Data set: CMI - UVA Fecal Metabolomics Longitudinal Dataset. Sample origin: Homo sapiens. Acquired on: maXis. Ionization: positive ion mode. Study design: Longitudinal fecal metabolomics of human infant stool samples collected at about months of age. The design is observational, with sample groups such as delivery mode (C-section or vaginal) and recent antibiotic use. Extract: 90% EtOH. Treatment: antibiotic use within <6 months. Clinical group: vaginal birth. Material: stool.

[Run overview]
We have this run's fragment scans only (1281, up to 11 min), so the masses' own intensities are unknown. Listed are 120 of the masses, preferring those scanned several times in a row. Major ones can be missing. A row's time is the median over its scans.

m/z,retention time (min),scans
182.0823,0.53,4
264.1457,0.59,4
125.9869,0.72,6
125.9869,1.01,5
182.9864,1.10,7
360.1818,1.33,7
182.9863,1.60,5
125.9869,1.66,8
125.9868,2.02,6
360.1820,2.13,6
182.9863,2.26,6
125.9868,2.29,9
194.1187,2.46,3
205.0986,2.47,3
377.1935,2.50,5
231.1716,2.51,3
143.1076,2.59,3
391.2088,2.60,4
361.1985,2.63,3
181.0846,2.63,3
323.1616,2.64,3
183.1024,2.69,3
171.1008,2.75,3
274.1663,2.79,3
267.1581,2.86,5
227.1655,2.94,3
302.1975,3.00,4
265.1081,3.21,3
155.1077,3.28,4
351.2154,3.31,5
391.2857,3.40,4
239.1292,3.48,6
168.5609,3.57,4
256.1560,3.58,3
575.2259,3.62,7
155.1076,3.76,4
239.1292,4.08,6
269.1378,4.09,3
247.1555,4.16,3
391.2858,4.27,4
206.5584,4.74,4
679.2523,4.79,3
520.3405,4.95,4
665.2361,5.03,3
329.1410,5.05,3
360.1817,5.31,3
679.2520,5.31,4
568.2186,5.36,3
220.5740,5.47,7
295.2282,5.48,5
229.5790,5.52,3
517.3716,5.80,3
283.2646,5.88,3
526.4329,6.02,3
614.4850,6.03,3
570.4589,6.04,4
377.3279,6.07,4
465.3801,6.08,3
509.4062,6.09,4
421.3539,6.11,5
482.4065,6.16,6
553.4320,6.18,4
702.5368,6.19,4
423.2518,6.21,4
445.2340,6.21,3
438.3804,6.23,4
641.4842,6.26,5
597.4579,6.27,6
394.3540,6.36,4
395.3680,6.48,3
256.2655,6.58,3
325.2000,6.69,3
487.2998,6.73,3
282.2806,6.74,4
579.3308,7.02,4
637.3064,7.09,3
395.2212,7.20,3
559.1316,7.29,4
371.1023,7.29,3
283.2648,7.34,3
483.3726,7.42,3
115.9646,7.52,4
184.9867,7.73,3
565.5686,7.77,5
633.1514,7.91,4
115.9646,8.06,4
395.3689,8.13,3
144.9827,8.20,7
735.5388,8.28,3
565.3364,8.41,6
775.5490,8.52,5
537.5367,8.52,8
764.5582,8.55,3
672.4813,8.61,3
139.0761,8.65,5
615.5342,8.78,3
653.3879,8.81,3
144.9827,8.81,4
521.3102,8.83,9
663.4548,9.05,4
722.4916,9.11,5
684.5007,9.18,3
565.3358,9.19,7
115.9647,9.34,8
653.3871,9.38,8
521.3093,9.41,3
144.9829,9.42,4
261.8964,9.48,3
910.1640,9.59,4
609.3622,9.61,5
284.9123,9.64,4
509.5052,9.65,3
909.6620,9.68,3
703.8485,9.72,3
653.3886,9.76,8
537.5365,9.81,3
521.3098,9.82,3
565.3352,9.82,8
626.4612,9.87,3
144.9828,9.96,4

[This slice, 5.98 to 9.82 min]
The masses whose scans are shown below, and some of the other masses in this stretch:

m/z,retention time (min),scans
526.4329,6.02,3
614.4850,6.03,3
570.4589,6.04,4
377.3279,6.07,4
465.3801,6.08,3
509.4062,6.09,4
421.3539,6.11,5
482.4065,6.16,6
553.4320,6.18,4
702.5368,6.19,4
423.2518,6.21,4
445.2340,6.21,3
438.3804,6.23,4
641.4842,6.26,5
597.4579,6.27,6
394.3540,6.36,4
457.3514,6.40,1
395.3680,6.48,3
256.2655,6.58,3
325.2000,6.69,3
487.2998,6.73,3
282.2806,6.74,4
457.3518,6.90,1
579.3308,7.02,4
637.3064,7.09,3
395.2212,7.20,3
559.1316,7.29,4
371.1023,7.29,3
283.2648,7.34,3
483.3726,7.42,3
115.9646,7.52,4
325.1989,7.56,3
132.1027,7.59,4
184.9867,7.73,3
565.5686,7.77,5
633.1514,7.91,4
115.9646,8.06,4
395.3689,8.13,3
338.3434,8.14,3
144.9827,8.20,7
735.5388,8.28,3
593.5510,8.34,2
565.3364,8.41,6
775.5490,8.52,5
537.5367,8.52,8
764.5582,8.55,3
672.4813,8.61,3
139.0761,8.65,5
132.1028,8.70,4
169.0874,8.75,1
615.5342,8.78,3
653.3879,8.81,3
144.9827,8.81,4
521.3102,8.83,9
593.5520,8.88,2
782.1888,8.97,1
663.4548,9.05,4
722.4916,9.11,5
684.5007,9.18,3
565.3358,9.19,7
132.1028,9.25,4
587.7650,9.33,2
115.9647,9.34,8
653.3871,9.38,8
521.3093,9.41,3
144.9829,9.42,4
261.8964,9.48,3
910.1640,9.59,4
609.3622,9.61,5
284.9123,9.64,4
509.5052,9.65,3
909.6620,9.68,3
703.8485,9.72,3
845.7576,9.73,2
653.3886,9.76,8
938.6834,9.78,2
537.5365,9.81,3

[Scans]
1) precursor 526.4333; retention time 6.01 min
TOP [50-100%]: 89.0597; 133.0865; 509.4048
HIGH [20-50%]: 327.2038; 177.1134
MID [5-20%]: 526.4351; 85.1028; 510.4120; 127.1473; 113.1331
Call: C27H60NO8+; most likely C27H56O8 as [M+NH4]+. No structure assigned.
Peak formulas, by exact mass: 113.1331 C8H17+; 327.2038 C14H31O8+; 509.4048 C27H57O8+ (NH3 lost); 526.4351 precursor

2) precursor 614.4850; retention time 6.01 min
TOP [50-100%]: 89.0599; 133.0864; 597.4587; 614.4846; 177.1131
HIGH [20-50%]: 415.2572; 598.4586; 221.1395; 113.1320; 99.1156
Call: Composition C31H68NO10+; not identified further. Likely class: Organooxygen compounds.
Peak formulas, by exact mass: 89.0599 C4H9O2+; 113.1320 C8H17+; 133.0864 C6H13O3+; 177.1131 C8H17O4+; 221.1395 C10H21O5+; 415.2572 C18H39O10+; 597.4587 C31H65O10+ (NH3 lost); 598.4586 C30H64NO10+ (CH4 lost); 614.4846 precursor

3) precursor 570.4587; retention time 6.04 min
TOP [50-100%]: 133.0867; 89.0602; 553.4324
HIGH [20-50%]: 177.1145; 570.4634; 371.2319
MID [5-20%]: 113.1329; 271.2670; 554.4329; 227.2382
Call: C29H64NO9+; most likely C29H60O9 as [M+NH4]+. No structure assigned. Likely class: Organooxygen compounds.
Peak formulas, by exact mass: 89.0602 C4H9O2+; 113.1329 C8H17+; 133.0867 C6H13O3+; 227.2382 C15H31O+; 553.4324 C29H61O9+ (NH3 lost); 570.4634 precursor
Chance of each structure for C29H60O9 [M+NH4]+: CCCCCCCCCCCCCOCCOCCOCCOCCOCCOCCOCCOCCO (33%); CC(C)CCCCCCCCCCOCCOCCOCCOCCOCCOCCOCCOCCO (7%); not listed (60%)

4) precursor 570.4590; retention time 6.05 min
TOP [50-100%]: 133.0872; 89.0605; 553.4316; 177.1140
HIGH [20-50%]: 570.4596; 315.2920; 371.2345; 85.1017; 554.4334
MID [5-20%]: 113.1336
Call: C29H64NO9+; most likely C29H60O9 as [M+NH4]+. No structure assigned. Likely class: Organooxygen compounds.
Peak formulas, by exact mass: 85.1017 C6H13+; 89.0605 C4H9O2+; 113.1336 C8H17+; 133.0872 C6H13O3+; 177.1140 C8H17O4+; 553.4316 C29H61O9+ (NH3 lost); 570.4596 precursor
Chance of each structure for C29H60O9 [M+NH4]+: CCCCCCCCCCCCCOCCOCCOCCOCCOCCOCCOCCOCCO (33%); CC(C)CCCCCCCCCCOCCOCCOCCOCCOCCOCCOCCOCCO (7%); not listed (60%)

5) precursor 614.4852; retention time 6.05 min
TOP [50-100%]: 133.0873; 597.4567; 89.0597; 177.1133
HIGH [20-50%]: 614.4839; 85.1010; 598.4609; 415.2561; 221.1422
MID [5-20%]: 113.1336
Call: Composition C31H68NO10+; not identified further.
Peak formulas, by exact mass: 85.1010 C6H13+; 89.0597 C4H9O2+; 113.1336 C8H17+; 133.0873 C6H13O3+; 177.1133 C8H17O4+; 221.1422 C13H19NO2+•; 415.2561 C18H39O10+; 597.4567 C31H65O10+ (NH3 lost); 614.4839 precursor

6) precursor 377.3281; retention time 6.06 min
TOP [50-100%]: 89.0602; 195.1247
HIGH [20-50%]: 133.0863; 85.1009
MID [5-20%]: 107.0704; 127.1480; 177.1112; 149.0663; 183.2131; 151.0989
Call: C21H45O5+; most likely C21H44O5 as [M+H]+. No structure assigned. Likely class: Organooxygen compounds.
Peak formulas, by exact mass: 85.1009 C6H13+; 107.0704 C4H11O3+; 127.1480 C9H19+; 195.1247 C8H19O5+
Chance of each structure for C21H44O5 [M+H]+: 2-[2-[2-(2-tridecoxyethoxy)ethoxy]ethoxy]ethanol, CCCCCCCCCCCCCOCCOCCOCCOCCO (43%); 2-[2-[2-[2-(11-methyldodecoxy)ethoxy]ethoxy]ethoxy]ethanol, CC(C)CCCCCCCCCCOCCOCCOCCOCCO (5%); not listed (52%)

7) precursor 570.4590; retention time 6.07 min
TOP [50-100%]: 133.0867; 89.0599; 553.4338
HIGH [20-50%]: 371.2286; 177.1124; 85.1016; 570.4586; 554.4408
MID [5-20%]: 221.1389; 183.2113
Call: C29H64NO9+; most likely C29H60O9 as [M+NH4]+. No structure assigned.
Peak formulas, by exact mass: 85.1016 C6H13+; 89.0599 C4H9O2+; 133.0867 C6H13O3+; 177.1124 C8H17O4+; 183.2113 C13H27+; 221.1389 C10H21O5+; 371.2286 C16H35O9+; 553.4338 C29H61O9+ (NH3 lost); 570.4586 precursor
Chance of each structure for C29H60O9 [M+NH4]+: CCCCCCCCCCCCCOCCOCCOCCOCCOCCOCCOCCOCCO (33%); CC(C)CCCCCCCCCCOCCOCCOCCOCCOCCOCCOCCOCCO (7%); not listed (60%)

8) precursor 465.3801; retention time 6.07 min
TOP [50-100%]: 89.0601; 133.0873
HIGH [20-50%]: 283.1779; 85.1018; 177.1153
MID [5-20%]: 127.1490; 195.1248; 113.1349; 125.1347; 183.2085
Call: C25H53O7+; most likely C25H52O7 as [M+H]+. No structure assigned. Likely class: Organooxygen compounds.
Peak formulas, by exact mass: 85.1018 C6H13+; 127.1490 C9H19+; 195.1248 C8H19O5+; 283.1779 C12H27O7+

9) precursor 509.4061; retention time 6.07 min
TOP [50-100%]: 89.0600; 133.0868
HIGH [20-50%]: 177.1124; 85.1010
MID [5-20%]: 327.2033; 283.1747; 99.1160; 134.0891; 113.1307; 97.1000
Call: Appears at about the same time as scan 1, and the two masses fit one molecule, C27H56O8, as [M+NH4]+ there and [M+H]+ here. The ion is then C27H57O8+.
Peak formulas, by exact mass: 85.1010 C6H13+; 283.1747 C12H27O7+; 327.2033 C14H31O8+
Chance of each structure for C27H56O8 [M+H]+: CCCCCCCCCCCCCOCCOCCOCCOCCOCCOCCOCCO (13%); CC(C)CCCCCCCCCCOCCOCCOCCOCCOCCOCCOCCO (9%); not listed (78%)

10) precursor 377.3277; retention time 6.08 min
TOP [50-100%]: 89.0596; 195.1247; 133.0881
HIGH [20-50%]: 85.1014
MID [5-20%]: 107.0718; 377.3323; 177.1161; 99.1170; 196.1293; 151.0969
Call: C21H45O5+; most likely C21H44O5 as [M+H]+. No structure assigned. Likely class: Organooxygen compounds.
Peak formulas, by exact mass: 85.1014 C6H13+; 99.1170 C7H15+; 107.0718 C4H11O3+; 151.0969 C6H15O4+; 195.1247 C8H19O5+; 377.3323 precursor
Chance of each structure for C21H44O5 [M+H]+: 2-[2-[2-(2-tridecoxyethoxy)ethoxy]ethoxy]ethanol, CCCCCCCCCCCCCOCCOCCOCCOCCO (43%); 2-[2-[2-[2-(11-methyldodecoxy)ethoxy]ethoxy]ethoxy]ethanol, CC(C)CCCCCCCCCCOCCOCCOCCOCCO (5%); not listed (52%)

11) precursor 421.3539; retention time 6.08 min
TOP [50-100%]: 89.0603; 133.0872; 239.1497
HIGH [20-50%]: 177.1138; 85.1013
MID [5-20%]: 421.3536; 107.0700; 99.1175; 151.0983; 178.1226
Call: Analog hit: Laureth-5 | CCCCCCCCCCCCOCCOCCOCCOCCOCCO | [M+H]+ | delta +14.0157 | +CH2. Likely C23H48O6, observed as [M+H]+. The link is tentative.
Peak formulas, by exact mass: 85.1013 C6H13+; 99.1175 C7H15+; 239.1497 C10H23O6+; 421.3536 precursor

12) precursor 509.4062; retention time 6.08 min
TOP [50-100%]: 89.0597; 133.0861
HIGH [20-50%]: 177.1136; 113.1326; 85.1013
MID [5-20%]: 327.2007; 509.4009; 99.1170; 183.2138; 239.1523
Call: Elutes with scan 1, and the two masses fit one molecule, C27H56O8, as [M+NH4]+ there and [M+H]+ here. So this ion is probably C27H57O8+.
Peak formulas, by exact mass: 85.1013 C6H13+; 99.1170 C7H15+; 113.1326 C8H17+; 327.2007 C14H31O8+
Chance of each structure for C27H56O8 [M+H]+: CCCCCCCCCCCCCOCCOCCOCCOCCOCCOCCOCCO (13%); CC(C)CCCCCCCCCCOCCOCCOCCOCCOCCOCCOCCO (9%); not listed (78%)

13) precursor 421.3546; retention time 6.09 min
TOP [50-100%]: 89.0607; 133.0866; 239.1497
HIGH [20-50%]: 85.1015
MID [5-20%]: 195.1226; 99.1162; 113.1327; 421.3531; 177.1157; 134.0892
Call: C23H49O6+; most likely C23H48O6 as [M+H]+. No structure assigned. Likely class: Organooxygen compounds.
Peak formulas, by exact mass: 85.1015 C6H13+; 113.1327 C8H17+; 195.1226 C8H19O5+; 239.1497 C10H23O6+; 421.3531 precursor
Chance of each structure for C23H48O6 [M+H]+: 2-[2-[2-[2-(2-tridecoxyethoxy)ethoxy]ethoxy]ethoxy]ethanol, CCCCCCCCCCCCCOCCOCCOCCOCCOCCO (46%); CC(C)CC(C)CC(C)CC(C)COCCOCCOCCOCCOCCO (4%); CC(C)CC(C)CCCC(C)CCOCCOCCOCCOCCOCCO (3%); not listed (47%)

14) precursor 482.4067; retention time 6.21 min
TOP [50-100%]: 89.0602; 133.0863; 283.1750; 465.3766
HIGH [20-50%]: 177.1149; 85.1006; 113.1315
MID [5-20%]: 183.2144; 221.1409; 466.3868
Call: Comes out with scan 8, and together they fit one molecule, C25H52O7, as [M+H]+ there and [M+NH4]+ here. That would make the ion C25H56NO7+.
Peak formulas, by exact mass: 85.1006 C6H13+; 283.1750 C12H27O7+

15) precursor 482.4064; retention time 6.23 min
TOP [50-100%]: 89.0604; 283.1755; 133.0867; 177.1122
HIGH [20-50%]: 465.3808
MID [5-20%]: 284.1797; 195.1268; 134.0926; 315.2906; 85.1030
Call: Elutes with scan 8, and together they fit one molecule, C25H52O7, as [M+H]+ there and [M+NH4]+ here. The ion is then C25H56NO7+.
Peak formulas, by exact mass: 195.1268 C11H17NO2+•; 283.1755 C12H27O7+; 465.3808 C25H53O7+ (NH3 lost)

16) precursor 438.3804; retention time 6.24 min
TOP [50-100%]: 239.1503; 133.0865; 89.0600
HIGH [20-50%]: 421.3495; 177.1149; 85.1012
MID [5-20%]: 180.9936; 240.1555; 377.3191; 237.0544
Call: C23H52NO6+; most likely C23H48O6 as [M+NH4]+. No structure assigned. Likely class: Organooxygen compounds.
Peak formulas, by exact mass: 85.1012 C6H13+; 239.1503 C10H23O6+

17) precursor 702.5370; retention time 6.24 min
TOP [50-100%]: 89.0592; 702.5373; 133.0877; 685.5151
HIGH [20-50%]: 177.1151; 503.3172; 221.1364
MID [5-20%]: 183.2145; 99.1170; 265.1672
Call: Composition C35H76NO12+; not identified further. Likely class: Organooxygen compounds.
Peak formulas, by exact mass: 89.0592 C4H9O2+; 99.1170 C7H15+; 177.1151 C11H15NO+•; 265.1672 C12H25O6+; 685.5151 C35H73O12+ (NH3 lost); 702.5373 precursor

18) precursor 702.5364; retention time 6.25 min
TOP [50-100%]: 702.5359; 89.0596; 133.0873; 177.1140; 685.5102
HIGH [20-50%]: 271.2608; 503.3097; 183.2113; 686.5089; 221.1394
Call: Composition C35H76NO12+; not identified further. Likely class: Organooxygen compounds.
Peak formulas, by exact mass: 89.0596 C4H9O2+; 133.0873 C6H13O3+; 177.1140 C8H17O4+; 183.2113 C13H27+; 221.1394 C10H21O5+; 503.3097 C22H47O12+; 685.5102 C35H73O12+ (NH3 lost); 686.5089 C34H72NO12+ (CH4 lost); 702.5359 precursor

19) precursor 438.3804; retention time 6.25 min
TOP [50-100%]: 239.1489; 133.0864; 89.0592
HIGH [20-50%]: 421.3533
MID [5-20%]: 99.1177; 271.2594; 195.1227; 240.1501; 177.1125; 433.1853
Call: C23H52NO6+; most likely C23H48O6 as [M+NH4]+. No structure assigned.
Peak formulas, by exact mass: 99.1177 C7H15+; 195.1227 C8H19O5+; 239.1489 C10H23O6+; 421.3533 C23H49O6+ (NH3 lost)

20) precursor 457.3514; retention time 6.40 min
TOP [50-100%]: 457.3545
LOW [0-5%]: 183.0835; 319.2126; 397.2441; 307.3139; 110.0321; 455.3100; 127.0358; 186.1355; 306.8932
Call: Unassigned.

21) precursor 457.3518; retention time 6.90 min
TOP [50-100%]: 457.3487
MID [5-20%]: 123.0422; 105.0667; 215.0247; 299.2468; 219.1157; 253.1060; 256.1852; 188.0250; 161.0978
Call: Unassigned.

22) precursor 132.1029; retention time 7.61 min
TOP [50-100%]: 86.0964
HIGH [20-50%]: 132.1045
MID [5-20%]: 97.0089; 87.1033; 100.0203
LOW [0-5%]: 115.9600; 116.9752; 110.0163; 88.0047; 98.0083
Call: C6H14NO2+; most likely C6H13NO2 as [M+H]+. No structure assigned. Likely class: Carboxylic acids and derivatives.
Peak formulas, by exact mass: 86.0964 C5H12N+ (CH2O2 lost)
Chance of each structure for C6H13NO2 [M+H]+: Leucine, CC(C)CC(N)C(=O)O (13%); Isoleucine, CCC(C)C(N)C(=O)O (6%); Norleucine, CCCCC(N)C(=O)O (4%); not listed (77%)

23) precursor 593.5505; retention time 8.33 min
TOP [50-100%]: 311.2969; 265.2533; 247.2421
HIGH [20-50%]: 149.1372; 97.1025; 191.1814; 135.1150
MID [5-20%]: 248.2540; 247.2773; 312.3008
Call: Composition C38H73O4+; not identified further. Likely class: Fatty Acyls.
Peak formulas, by exact mass: 97.1025 C7H13+; 191.1814 C14H23+; 247.2421 C18H31+; 265.2533 C18H33O+; 311.2969 C20H39O2+

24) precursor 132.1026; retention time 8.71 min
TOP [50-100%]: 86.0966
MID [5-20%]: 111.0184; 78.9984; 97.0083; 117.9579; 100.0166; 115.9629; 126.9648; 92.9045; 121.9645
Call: C6H14NO2+; most likely C6H13NO2 as [M+H]+. No structure assigned.
Peak formulas, by exact mass: 86.0966 C5H12N+ (CH2O2 lost)
Chance of each structure for C6H13NO2 [M+H]+: Leucine, CC(C)CC(N)C(=O)O (50%); Isoleucine, CCC(C)C(N)C(=O)O (7%); not listed (43%)

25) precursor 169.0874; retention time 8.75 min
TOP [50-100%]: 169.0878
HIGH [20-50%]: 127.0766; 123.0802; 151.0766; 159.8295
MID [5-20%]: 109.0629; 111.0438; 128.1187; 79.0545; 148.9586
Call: Neutral losses: H2O to 151.0766, C2H2O to 127.0766. Fragments with one fitting formula: 127.0766 C7H11O2+, 79.0545 C6H7+.

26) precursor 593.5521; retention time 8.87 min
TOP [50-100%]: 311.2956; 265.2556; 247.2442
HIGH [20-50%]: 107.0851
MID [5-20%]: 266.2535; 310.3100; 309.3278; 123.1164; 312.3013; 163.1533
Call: Composition C38H73O4+; not identified further. Likely class: Fatty Acyls.
Peak formulas, by exact mass: 107.0851 C8H11+; 123.1164 C9H15+; 247.2442 C18H31+; 265.2556 C18H33O+; 311.2956 C20H39O2+

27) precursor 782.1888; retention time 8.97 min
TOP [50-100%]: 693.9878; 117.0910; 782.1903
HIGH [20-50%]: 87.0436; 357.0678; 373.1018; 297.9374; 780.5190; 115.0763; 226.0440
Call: Fragments with one fitting formula: 115.0763 C6H11O2+, 87.0436 C4H7O2+.

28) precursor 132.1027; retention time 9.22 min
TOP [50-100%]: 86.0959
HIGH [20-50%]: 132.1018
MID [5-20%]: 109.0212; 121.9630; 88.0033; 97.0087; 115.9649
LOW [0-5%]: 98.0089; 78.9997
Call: C6H14NO2+; most likely C6H13NO2 as [M+H]+. No structure assigned. Likely class: Carboxylic acids and derivatives.
Peak formulas, by exact mass: 86.0959 C5H12N+ (CH2O2 lost); 132.1018 precursor
Chance of each structure for C6H13NO2 [M+H]+: Leucine, CC(C)CC(N)C(=O)O (13%); Isoleucine, CCC(C)C(N)C(=O)O (6%); Norleucine, CCCCC(N)C(=O)O (4%); not listed (77%)

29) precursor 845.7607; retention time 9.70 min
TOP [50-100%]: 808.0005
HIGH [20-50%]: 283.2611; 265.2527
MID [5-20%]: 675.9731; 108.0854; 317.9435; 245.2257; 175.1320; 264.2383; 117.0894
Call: Best ion formula, uncertain: C54H101O6+. Much of the strong signal is not assigned to this ion.

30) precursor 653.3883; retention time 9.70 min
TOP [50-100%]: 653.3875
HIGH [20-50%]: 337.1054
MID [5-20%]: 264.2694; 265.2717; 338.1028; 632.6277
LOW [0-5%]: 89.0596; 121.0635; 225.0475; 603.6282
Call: Fragments with one fitting formula: 89.0596 C4H9O2+.

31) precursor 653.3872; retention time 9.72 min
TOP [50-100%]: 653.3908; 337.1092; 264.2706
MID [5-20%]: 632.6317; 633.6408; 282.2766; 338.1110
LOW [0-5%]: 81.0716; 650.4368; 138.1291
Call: Best ion formula, uncertain: C35H57O11+. This scan alone may not settle the call.

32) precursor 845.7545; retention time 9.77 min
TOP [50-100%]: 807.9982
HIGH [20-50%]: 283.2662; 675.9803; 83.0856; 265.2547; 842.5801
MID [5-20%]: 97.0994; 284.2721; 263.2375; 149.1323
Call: Fragments with one fitting formula: 83.0856 C6H11+.

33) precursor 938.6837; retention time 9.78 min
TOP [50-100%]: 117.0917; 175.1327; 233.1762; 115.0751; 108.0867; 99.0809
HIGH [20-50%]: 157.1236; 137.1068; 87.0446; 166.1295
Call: Fragments with one fitting formula: 157.1236 C9H17O2+, 87.0446 C4H7O2+.

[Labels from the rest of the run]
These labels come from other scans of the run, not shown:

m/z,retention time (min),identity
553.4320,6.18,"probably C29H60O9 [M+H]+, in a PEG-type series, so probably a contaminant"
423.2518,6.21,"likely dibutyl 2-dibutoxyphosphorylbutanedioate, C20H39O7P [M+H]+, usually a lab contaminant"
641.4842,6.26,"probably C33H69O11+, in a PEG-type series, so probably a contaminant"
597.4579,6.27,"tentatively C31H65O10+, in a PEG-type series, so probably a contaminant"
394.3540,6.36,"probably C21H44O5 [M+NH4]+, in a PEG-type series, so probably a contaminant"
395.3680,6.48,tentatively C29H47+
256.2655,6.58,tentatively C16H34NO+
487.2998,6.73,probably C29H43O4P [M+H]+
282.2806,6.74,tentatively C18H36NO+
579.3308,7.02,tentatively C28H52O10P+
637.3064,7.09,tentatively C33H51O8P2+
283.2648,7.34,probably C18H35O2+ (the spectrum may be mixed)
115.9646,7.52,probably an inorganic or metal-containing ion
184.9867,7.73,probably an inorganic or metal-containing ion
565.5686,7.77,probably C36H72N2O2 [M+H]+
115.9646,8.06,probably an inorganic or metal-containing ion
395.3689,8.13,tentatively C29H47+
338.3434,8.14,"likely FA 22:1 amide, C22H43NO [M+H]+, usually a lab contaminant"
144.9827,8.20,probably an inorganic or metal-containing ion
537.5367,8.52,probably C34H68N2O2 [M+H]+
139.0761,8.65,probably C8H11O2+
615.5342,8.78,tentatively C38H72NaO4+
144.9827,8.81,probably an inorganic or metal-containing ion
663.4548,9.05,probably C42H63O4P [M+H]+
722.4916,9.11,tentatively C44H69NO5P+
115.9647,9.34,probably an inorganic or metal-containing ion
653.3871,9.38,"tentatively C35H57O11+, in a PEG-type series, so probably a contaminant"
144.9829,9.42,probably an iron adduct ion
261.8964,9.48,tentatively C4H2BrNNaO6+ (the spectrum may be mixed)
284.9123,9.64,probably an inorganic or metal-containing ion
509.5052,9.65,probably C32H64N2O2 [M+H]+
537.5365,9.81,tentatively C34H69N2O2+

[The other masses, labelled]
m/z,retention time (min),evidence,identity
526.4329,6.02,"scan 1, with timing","probably [M+NH4]+ of the molecule that gives 509.4062 (C27H56O8), in a PEG-type series, so probably a contaminant"
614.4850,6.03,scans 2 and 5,"C31H68NO10+, in a PEG-type series, so probably a contaminant"
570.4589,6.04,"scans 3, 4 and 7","probably C29H60O9 [M+NH4]+, in a PEG-type series, so probably a contaminant"
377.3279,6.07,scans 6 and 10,"probably C21H44O5 [M+H]+, in a PEG-type series, so probably a contaminant"
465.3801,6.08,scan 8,"probably C25H52O7 [M+H]+, in a PEG-type series, so probably a contaminant"
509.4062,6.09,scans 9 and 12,"probably C27H56O8 [M+H]+, in a PEG-type series, so probably a contaminant"
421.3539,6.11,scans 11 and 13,"probably C23H48O6 [M+H]+, in a PEG-type series, so probably a contaminant"
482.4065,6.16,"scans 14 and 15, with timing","probably [M+NH4]+ of the molecule that gives 465.3801 (C25H52O7), in a PEG-type series, so probably a contaminant"
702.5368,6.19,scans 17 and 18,"C35H76NO12+, in a PEG-type series, so probably a contaminant"
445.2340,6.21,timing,"probably [M+Na]+ of the molecule that gives 423.2518 (likely dibutyl 2-dibutoxyphosphorylbutanedioate), usually a lab contaminant"
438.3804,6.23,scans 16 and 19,"probably C23H48O6 [M+NH4]+, in a PEG-type series, so probably a contaminant"
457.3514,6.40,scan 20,unknown
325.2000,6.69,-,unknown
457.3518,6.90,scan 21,unknown
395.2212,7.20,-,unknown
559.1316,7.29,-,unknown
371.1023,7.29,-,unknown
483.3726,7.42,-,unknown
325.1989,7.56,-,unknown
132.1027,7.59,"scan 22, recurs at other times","probably C6H13NO2 [M+H]+ (perhaps background, or a peak's tail)"
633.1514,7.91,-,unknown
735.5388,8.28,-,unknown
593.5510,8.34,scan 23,C38H73O4+
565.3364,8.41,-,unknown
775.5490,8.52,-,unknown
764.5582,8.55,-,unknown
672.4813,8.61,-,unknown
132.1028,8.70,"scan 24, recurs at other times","probably C6H13NO2 [M+H]+ (perhaps background, or a peak's tail)"
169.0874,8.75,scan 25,unknown
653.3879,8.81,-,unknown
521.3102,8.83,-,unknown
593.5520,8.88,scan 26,C38H73O4+
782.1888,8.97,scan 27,unknown
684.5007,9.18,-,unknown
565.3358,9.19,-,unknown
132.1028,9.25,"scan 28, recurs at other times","probably C6H13NO2 [M+H]+ (perhaps background, or a peak's tail)"
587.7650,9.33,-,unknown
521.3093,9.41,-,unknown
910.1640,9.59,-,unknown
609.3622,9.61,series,"likely an ethoxylated polymer, in a series 44.026 Da apart in neutral mass"
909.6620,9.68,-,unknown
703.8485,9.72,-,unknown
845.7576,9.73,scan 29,tentatively C54H101O6+ (the spectrum may be mixed)
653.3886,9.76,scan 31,"tentatively C35H57O11+, in a PEG-type series, so probably a contaminant"
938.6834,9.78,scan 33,unknown

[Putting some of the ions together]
- At 6.08 min, 2 masses probably come from one molecule, C25H52O7, in a PEG-type series, so probably a contaminant: 465.3801 [M+H]+ and 482.4065 [M+NH4]+.
- At 6.09 min, 2 masses probably come from one molecule, C27H56O8, in a PEG-type series, so probably a contaminant: 509.4062 [M+H]+ and 526.4329 [M+NH4]+.
- At 6.21 min, 2 masses probably come from one molecule, likely dibutyl 2-dibutoxyphosphorylbutanedioate (C20H39O7P), usually a lab contaminant: 423.2518 [M+H]+ and 445.2340 [M+Na]+.